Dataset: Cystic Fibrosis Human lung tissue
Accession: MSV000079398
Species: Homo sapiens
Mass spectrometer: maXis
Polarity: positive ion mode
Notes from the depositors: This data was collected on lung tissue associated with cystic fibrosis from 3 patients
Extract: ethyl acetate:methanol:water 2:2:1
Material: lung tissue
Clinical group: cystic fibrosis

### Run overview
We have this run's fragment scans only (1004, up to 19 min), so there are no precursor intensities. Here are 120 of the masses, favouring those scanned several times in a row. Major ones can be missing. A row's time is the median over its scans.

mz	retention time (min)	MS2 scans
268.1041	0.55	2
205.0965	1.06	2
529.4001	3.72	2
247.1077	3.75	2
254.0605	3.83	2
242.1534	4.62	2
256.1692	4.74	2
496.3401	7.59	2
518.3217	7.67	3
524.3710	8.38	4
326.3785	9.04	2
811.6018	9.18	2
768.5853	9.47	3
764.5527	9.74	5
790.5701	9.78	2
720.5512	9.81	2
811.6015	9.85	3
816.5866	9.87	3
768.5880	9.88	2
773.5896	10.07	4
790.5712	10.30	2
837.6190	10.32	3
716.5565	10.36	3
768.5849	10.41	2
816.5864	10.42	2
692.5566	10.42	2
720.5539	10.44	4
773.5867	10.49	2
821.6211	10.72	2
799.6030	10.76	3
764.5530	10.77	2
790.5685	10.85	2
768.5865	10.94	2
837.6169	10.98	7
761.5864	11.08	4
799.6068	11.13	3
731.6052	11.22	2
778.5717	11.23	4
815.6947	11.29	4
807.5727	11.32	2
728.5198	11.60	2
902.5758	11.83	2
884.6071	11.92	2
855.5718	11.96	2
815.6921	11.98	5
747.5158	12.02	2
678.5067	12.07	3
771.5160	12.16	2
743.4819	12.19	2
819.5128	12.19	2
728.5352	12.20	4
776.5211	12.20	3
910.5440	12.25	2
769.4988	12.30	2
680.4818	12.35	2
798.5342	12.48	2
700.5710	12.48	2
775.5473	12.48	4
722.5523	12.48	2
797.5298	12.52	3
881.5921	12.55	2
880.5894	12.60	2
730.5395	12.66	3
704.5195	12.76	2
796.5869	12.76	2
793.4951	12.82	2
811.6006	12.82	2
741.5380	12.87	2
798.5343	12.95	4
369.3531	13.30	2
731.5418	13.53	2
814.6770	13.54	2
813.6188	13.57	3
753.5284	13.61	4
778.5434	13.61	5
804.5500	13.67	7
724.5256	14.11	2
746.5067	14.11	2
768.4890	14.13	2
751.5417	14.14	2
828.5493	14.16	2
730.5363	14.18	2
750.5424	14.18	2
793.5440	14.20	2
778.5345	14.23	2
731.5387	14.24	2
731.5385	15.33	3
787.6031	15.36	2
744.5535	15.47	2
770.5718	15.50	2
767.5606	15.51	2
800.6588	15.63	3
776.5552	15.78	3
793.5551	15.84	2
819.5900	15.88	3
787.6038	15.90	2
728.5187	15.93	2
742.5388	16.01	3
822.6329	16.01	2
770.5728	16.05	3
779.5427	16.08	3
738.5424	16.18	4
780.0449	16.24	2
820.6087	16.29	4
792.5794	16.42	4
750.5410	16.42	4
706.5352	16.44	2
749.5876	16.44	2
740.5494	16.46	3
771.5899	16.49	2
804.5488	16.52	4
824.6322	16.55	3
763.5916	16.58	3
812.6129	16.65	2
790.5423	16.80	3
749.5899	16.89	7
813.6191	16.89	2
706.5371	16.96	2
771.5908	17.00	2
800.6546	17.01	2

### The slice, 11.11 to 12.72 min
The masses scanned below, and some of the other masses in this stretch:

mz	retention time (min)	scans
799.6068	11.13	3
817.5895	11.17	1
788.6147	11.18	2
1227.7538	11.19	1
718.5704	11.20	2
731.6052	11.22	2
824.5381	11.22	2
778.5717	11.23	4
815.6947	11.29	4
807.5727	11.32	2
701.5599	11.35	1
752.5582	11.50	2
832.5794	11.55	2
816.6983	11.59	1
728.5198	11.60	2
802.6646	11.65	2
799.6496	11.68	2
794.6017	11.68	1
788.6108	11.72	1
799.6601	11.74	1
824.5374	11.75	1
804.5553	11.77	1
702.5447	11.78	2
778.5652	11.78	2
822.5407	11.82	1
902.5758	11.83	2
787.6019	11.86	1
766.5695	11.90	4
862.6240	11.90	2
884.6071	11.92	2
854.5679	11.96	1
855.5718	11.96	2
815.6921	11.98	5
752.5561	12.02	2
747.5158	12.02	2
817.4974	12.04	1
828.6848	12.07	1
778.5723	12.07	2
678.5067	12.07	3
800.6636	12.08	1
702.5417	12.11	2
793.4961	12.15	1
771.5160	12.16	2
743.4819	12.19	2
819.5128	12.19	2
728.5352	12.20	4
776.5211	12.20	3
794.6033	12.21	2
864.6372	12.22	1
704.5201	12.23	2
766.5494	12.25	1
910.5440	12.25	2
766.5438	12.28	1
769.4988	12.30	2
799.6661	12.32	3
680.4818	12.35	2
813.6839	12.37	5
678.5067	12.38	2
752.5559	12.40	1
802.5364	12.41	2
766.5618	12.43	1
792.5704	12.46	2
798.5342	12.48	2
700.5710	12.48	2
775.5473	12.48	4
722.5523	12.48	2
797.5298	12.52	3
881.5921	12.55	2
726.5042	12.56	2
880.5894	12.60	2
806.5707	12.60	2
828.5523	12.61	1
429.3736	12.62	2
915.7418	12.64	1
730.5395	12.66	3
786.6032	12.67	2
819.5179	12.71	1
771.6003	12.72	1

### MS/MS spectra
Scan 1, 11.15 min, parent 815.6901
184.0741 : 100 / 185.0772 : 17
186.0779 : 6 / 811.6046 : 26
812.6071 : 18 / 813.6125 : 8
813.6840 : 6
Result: Tentatively the lipid SM 42:2;O2 (C47H93N2O6P, [M+H]+). The selected precursor is its M+2 isotope peak.

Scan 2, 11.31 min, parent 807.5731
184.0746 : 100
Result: Likely the lipid PC 38:6 (C46H80NO8P, [M+H]+). The selected precursor is its M+1 isotope peak.

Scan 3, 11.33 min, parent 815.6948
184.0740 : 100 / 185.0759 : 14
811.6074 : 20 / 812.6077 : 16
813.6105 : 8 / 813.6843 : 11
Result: Tentative composition C47H94N2O6P+. The selected precursor is its M+2 isotope peak.

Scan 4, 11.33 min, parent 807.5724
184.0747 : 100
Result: Likely the lipid PC 38:6 (C46H80NO8P, [M+H]+). The selected precursor is its M+1 isotope peak.

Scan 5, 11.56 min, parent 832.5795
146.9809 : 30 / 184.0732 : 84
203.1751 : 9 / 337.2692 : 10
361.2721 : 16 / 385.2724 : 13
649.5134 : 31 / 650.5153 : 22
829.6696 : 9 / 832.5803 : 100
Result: Tentative composition C46H84NNaO8P+. Likely class: Glycerophospholipids.
Annotated peaks: 337.2692: C19H38NaO3+; 832.5803: precursor

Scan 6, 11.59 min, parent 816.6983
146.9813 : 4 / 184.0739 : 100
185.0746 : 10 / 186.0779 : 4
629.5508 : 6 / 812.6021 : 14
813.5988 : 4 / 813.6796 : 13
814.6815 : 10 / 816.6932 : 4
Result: Tentative composition C46H95N3O6P+. Another ion of the same compound would help confirm this.

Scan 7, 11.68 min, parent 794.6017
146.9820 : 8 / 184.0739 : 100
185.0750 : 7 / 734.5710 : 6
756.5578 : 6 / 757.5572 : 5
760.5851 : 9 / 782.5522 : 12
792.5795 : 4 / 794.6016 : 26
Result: C46H85NO7P+; most likely C46H84NO7P as [M+H]+. No structure assigned. Likely class: Glycerophospholipids. This scan alone may not settle the call.

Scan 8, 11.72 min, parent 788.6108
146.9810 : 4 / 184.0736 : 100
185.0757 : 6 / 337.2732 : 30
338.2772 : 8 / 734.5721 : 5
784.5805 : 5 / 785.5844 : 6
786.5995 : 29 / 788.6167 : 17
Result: Tentative composition C44H87NO8P+. Likely class: Glycerophospholipids.
Annotated peaks: 337.2732: C21H37O3+; 734.5721: C40H81NO8P+ loss of C4H6; 788.6167: precursor

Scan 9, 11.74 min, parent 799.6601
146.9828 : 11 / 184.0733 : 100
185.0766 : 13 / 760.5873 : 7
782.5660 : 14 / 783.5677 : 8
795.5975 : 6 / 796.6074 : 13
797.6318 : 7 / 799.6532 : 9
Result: Likely the lipid SM 41:2;O2 (C46H91N2O6P, [M+H]+). This scan alone may not settle the call.

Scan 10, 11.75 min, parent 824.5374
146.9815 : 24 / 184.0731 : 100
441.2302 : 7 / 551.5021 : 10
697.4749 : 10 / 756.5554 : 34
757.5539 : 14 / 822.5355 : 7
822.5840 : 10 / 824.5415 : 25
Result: Tentative composition C45H79NO10P+.
Annotated peaks: 551.5021: C35H67O4+

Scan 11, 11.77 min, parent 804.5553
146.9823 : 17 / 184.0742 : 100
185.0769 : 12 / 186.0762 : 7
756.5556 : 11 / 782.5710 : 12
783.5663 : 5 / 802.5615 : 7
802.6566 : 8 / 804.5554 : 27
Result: C46H79NO8P+; most likely C46H78NO8P as [M+H]+. No structure assigned. Likely class: Glycerophospholipids.

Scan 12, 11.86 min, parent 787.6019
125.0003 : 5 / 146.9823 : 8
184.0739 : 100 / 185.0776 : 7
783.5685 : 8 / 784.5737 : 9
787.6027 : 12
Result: Ion formula C44H85NO8P+; adduct and structure open. Likely class: Glycerophospholipids. The selected precursor is its M+1 isotope peak.

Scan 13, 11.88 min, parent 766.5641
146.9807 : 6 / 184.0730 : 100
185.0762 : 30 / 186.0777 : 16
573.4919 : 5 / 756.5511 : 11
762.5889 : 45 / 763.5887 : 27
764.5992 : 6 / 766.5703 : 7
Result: Tentative composition C40H81NO10P+. This scan alone may not settle the call.

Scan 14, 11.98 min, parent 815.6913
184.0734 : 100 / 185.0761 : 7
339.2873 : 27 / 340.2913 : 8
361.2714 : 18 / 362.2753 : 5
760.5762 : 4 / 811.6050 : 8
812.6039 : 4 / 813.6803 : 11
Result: Tentatively the lipid SM 42:2;O2 (C47H93N2O6P, [M+H]+). The selected precursor is its M+2 isotope peak.

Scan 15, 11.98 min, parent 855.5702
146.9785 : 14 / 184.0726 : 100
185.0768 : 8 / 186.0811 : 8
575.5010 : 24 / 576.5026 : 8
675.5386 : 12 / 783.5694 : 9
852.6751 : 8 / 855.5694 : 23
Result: Likely the lipid PC 42:10 (C50H80NO8P, [M+H]+). The selected precursor is its M+1 isotope peak.

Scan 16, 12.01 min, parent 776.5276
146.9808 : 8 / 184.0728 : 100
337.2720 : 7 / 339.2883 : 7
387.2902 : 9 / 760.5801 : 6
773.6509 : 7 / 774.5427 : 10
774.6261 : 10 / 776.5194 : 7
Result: C44H75NO8P+; most likely C44H74NO8P as [M+H]+. No structure assigned.
Annotated peaks: 337.2720: C21H37O3+; 339.2883: C21H39O3+; 387.2902: C25H39O3+; 776.5194: precursor

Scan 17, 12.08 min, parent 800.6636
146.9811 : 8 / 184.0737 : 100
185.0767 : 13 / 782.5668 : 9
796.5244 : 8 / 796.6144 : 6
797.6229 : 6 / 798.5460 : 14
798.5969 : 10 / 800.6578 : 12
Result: Tentatively the lipid SM 38:1;O2 (C43H87N2O6P, [M+CH3CN+H]+). Another ion of the same compound would help confirm this.

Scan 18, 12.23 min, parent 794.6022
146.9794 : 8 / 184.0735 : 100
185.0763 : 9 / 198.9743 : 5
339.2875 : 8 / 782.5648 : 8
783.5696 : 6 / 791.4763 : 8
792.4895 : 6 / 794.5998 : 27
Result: C46H85NO7P+; most likely C46H84NO7P as [M+H]+. No structure assigned. Likely class: Glycerophospholipids. This scan alone may not settle the call.
Annotated peaks: 339.2875: C21H39O3+; 794.5998: precursor

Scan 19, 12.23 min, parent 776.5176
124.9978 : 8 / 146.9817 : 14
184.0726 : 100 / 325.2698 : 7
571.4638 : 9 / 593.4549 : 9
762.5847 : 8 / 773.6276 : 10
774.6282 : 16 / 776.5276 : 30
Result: C44H75NO8P+; most likely C44H74NO8P as [M+H]+. No structure assigned. This scan alone may not settle the call.

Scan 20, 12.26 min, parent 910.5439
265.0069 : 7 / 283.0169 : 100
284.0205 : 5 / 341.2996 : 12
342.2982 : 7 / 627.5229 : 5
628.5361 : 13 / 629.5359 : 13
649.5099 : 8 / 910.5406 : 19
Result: Tentatively the lipid PI 38:4 (C47H83O13P, [M+Na]+). The selected precursor is its M+1 isotope peak.

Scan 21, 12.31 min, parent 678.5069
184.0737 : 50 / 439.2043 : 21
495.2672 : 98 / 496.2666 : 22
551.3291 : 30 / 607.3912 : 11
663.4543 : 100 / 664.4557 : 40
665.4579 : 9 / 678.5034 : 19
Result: Ion formula C36H73NO8P+; adduct and structure open. Some main peaks are unassigned, so the spectrum may be mixed.

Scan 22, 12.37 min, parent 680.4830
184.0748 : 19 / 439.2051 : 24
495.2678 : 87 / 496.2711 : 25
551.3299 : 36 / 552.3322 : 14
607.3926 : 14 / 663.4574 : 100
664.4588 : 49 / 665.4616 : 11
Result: Likely Tris(2,4-di-tert-butylphenyl)phosphate, CC(C)(C)c1ccc(OP(=O)(Oc2ccc(C(C)(C)C)cc2C(C)(C)C)Oc2ccc(C(C)(C)C)cc2C(C)(C)C)c(C(C)(C)C)c1 (C42H63O4P, [M+NH4]+). Likely class: Organic phosphoric acids and derivatives.
Candidates for C42H63O4P [M+NH4]+, with the chance of each: Tris(2,4-di-tert-butylphenyl)phosphate, CC(C)(C)c1ccc(OP(=O)(Oc2ccc(C(C)(C)C)cc2C(C)(C)C)Oc2ccc(C(C)(C)C)cc2C(C)(C)C)c(C(C)(C)C)c1 0.83; something else 0.17
Annotated peaks: 439.2051: C26H32O4P+; 495.2678: C30H40O4P+ loss of C12H27N; 551.3299: C34H48O4P+ loss of C8H19N; 607.3926: C38H56O4P+ loss of C4H11N; 663.4574: C42H64O4P+ loss of NH3

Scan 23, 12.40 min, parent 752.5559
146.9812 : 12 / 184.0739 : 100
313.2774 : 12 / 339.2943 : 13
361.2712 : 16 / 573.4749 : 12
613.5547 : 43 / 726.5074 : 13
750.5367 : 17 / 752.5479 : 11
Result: Tentative composition C43H79NO7P+.
Annotated peaks: 361.2712: C23H37O3+; 613.5547: C41H73O3+ loss of C2H6NO4P

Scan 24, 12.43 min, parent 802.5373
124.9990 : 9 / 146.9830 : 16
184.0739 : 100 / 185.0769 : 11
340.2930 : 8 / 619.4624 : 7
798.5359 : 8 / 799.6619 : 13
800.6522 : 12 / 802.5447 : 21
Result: C46H77NO8P+; most likely C46H76NO8P as [M+H]+. No structure assigned. Likely class: Glycerophospholipids.

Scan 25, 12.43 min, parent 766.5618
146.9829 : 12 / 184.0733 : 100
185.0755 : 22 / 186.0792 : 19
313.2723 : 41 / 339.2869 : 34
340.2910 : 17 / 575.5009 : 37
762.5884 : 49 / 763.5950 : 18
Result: Tentative composition C40H81NO10P+.
Annotated peaks: 313.2723: C19H37O3+; 339.2869: C21H39O3+

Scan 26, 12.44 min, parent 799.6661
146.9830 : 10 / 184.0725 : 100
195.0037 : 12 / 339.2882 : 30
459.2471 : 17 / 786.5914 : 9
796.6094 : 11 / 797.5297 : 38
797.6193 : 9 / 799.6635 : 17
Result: Tentative composition C46H92N2O6P+. Likely class: Sphingolipids.
Annotated peaks: 339.2882: C21H39O3+; 799.6635: precursor

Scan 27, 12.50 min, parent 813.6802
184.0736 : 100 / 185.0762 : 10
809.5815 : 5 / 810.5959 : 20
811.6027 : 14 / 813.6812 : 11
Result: C47H94N2O6P+; most likely C47H93N2O6P as [M+H]+. No structure assigned. Likely class: Sphingolipids.

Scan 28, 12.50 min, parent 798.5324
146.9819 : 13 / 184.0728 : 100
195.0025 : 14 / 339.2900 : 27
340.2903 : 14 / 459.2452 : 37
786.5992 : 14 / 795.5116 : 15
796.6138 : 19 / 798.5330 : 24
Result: Tentative composition C41H78NNaO10P+. Another ion of the same compound would help confirm this.
Annotated peaks: 195.0025: C3H9NaO6P+; 798.5330: precursor

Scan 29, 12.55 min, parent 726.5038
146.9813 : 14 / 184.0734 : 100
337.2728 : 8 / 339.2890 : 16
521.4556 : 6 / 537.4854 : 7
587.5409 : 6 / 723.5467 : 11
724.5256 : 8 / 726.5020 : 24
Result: Ion formula C38H74NNaO8P+; adduct and structure open. Likely class: Glycerophospholipids.
Annotated peaks: 587.5409: C37H72NaO3+ loss of CH2NO5P; 726.5020: precursor

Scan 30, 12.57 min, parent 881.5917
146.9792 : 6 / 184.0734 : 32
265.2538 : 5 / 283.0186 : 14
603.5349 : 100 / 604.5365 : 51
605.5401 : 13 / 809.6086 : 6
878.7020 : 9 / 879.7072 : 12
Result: Tentative composition C45H87NO13P+. The selected precursor is its M+1 isotope peak.

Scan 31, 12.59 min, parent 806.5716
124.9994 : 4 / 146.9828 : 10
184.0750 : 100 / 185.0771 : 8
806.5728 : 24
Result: C46H81NO8P+; most likely C46H80NO8P as [M+H]+. No structure assigned. Likely class: Glycerophospholipids.

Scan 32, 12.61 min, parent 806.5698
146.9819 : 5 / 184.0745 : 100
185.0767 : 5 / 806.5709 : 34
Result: C46H81NO8P+; most likely C46H80NO8P as [M+H]+. No structure assigned. Likely class: Glycerophospholipids.

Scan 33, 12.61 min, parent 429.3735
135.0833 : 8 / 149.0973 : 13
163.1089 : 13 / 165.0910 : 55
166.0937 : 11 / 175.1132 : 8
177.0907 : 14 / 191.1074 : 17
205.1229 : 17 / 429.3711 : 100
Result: Tentative composition C29H49O2+. Likely class: Prenol lipids.
Annotated peaks: 149.0973: C10H13O+; 165.0910: C10H13O2+; 175.1132: C12H15O+; 177.0907: C11H13O2+; 191.1074: C12H15O2+; 205.1229: C13H17O2+; 429.3711: precursor

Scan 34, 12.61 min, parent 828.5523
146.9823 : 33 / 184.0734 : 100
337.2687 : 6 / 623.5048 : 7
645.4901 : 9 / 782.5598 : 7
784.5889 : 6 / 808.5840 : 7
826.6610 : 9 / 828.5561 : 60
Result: Tentative composition C46H80NNaO8P+. Likely class: Glycerophospholipids.

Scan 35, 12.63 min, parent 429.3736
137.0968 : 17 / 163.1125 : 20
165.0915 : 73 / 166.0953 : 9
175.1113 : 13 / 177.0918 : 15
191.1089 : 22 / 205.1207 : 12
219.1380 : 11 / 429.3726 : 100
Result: Ion formula C29H49O2+; adduct and structure open. Likely class: Prenol lipids.
Candidates for C29H48O2 [M+H]+, with the chance of each: C=C(C)CCCC(C)CCCC(C)CCCC1(C)CCc2c(C)c(O)c(C)c(C)c2O1 0.27; something else 0.73
Annotated peaks: 137.0968: C9H13O+; 163.1125: C11H15O+; 165.0915: C10H13O2+; 175.1113: C12H15O+; 177.0918: C11H13O2+; 205.1207: C13H17O2+; 219.1380: C14H19O2+; 429.3726: precursor

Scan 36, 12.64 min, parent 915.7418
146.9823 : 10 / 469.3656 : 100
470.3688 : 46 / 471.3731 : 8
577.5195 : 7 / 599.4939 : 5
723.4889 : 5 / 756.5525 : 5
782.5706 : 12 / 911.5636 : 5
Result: Ion formula C58H100NaO6+; adduct and structure open. Another ion of the same compound would help confirm this.

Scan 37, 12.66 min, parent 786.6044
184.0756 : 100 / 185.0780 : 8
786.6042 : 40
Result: Level 3: PC 36:2 | C44H84NO8P | [M+H]+.

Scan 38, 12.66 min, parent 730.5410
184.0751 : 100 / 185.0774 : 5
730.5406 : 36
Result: Level 3: PC 32:2 | C40H76NO8P | [M+H]+. Only the total of carbons and double bonds is known.

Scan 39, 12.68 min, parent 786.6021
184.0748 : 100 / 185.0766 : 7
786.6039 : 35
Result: Ion formula C44H85NO8P+; adduct and structure open. Likely class: Glycerophospholipids.

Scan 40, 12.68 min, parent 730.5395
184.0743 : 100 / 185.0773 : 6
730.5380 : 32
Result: [M+H]+ of PC 32:2, C40H76NO8P (rule-based lipid annotation).

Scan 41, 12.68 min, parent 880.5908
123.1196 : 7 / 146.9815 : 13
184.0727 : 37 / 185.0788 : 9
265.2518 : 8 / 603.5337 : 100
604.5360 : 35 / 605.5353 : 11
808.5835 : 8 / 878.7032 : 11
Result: Ion formula C45H87NO13P+; adduct and structure open. Likely class: Glycerophospholipids.
Annotated peaks: 265.2518: C18H33O+; 603.5337: C39H71O4+

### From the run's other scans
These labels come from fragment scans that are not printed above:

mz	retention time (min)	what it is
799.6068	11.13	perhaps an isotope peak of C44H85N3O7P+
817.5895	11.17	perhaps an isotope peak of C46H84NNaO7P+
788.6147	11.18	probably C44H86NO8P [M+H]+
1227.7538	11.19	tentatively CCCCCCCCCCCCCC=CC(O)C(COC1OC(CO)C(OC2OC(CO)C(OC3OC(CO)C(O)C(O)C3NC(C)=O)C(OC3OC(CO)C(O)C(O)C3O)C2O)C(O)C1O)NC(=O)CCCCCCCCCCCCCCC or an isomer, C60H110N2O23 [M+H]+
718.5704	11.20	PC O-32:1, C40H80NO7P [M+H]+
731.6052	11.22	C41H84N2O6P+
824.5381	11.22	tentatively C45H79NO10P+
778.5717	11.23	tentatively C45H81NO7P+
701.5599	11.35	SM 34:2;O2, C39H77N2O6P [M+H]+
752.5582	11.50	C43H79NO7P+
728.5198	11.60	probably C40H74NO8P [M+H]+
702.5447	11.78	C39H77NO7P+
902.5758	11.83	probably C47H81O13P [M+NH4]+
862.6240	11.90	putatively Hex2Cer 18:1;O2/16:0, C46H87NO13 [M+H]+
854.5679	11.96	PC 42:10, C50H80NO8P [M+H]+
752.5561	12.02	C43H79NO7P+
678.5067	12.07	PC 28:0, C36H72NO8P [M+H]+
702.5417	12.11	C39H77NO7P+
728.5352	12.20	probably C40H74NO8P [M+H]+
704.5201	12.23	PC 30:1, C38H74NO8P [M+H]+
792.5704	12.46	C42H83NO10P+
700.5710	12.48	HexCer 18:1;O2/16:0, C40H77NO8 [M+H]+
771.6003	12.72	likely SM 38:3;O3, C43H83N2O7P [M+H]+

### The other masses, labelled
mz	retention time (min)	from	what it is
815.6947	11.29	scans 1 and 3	perhaps an isotope peak of C47H94N2O6P+
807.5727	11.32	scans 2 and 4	perhaps an isotope peak of C46H81NO8P+
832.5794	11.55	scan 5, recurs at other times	tentatively C46H84NNaO8P+ (perhaps background, or a peak's tail)
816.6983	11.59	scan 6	tentatively C46H95N3O6P+
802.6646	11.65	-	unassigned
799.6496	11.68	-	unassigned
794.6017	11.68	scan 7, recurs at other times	probably C46H84NO7P [M+H]+ (perhaps background, or a peak's tail)
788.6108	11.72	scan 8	tentatively C44H87NO8P+
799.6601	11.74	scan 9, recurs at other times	likely SM 41:2;O2, C46H91N2O6P [M+H]+ (perhaps background, or a peak's tail)
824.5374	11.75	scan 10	tentatively C45H79NO10P+
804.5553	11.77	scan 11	probably C46H78NO8P [M+H]+
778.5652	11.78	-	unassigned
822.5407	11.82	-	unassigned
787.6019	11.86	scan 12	perhaps an isotope peak of C44H85NO8P+
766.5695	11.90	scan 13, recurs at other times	tentatively C40H81NO10P+ (perhaps background, or a peak's tail)
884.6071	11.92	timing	probably [M+Na]+ of the molecule that gives 862.6240 (putatively Hex2Cer 18:1;O2/16:0)
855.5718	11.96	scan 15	perhaps an isotope peak of C50H81NO8P+
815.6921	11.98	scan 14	perhaps an isotope peak of C47H94N2O6P+
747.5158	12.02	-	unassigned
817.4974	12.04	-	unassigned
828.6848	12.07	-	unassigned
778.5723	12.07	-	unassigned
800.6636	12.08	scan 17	tentatively SM 38:1;O2, C43H87N2O6P [M+CH3CN+H]+
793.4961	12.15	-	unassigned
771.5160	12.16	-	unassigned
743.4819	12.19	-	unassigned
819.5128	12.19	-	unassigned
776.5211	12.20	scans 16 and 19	probably C44H74NO8P [M+H]+
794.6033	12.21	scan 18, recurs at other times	probably C46H84NO7P [M+H]+ (perhaps background, or a peak's tail)
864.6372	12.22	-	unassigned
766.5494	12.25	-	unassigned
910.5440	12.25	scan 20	perhaps an isotope peak of C47H83NaO13P+
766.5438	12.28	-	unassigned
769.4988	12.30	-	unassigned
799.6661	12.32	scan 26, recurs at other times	tentatively C46H92N2O6P+ (perhaps background, or a peak's tail)
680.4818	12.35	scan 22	likely Tris(2,4-di-tert-butylphenyl)phosphate, C42H63O4P [M+NH4]+, usually a lab contaminant
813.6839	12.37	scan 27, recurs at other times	probably C47H93N2O6P [M+H]+ (perhaps background, or a peak's tail)
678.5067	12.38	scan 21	probably C36H73NO8P+ (the spectrum may be mixed)
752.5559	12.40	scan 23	tentatively C43H79NO7P+
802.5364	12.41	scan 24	probably C46H76NO8P [M+H]+
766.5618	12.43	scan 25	tentatively C40H81NO10P+
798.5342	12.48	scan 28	tentatively C41H78NNaO10P+
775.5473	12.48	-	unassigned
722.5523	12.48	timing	probably [M+Na]+ of the molecule that gives 700.5710 (HexCer 18:1;O2/16:0)
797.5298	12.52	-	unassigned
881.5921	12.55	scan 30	perhaps an isotope peak of C45H87NO13P+
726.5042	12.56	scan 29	C38H74NNaO8P+
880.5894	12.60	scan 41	C45H87NO13P+
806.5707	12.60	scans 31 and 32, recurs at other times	probably C46H80NO8P [M+H]+ (perhaps background, or a peak's tail)
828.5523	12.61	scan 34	tentatively C46H80NNaO8P+
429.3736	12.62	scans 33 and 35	tentatively C29H49O2+
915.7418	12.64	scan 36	probably C58H100NaO6+
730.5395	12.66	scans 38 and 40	PC 32:2, C40H76NO8P [M+H]+
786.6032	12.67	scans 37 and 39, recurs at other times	PC 36:2, C44H84NO8P [M+H]+ (perhaps background, or a peak's tail)
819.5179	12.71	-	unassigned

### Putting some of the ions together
- At 11.90 min, 2 masses probably come from one molecule, putatively Hex2Cer 18:1;O2/16:0 (C46H87NO13): 862.6240 [M+H]+ and 884.6071 [M+Na]+.
- At 12.48 min, 2 masses probably come from one molecule, HexCer 18:1;O2/16:0 (C40H77NO8): 700.5710 [M+H]+ and 722.5523 [M+Na]+.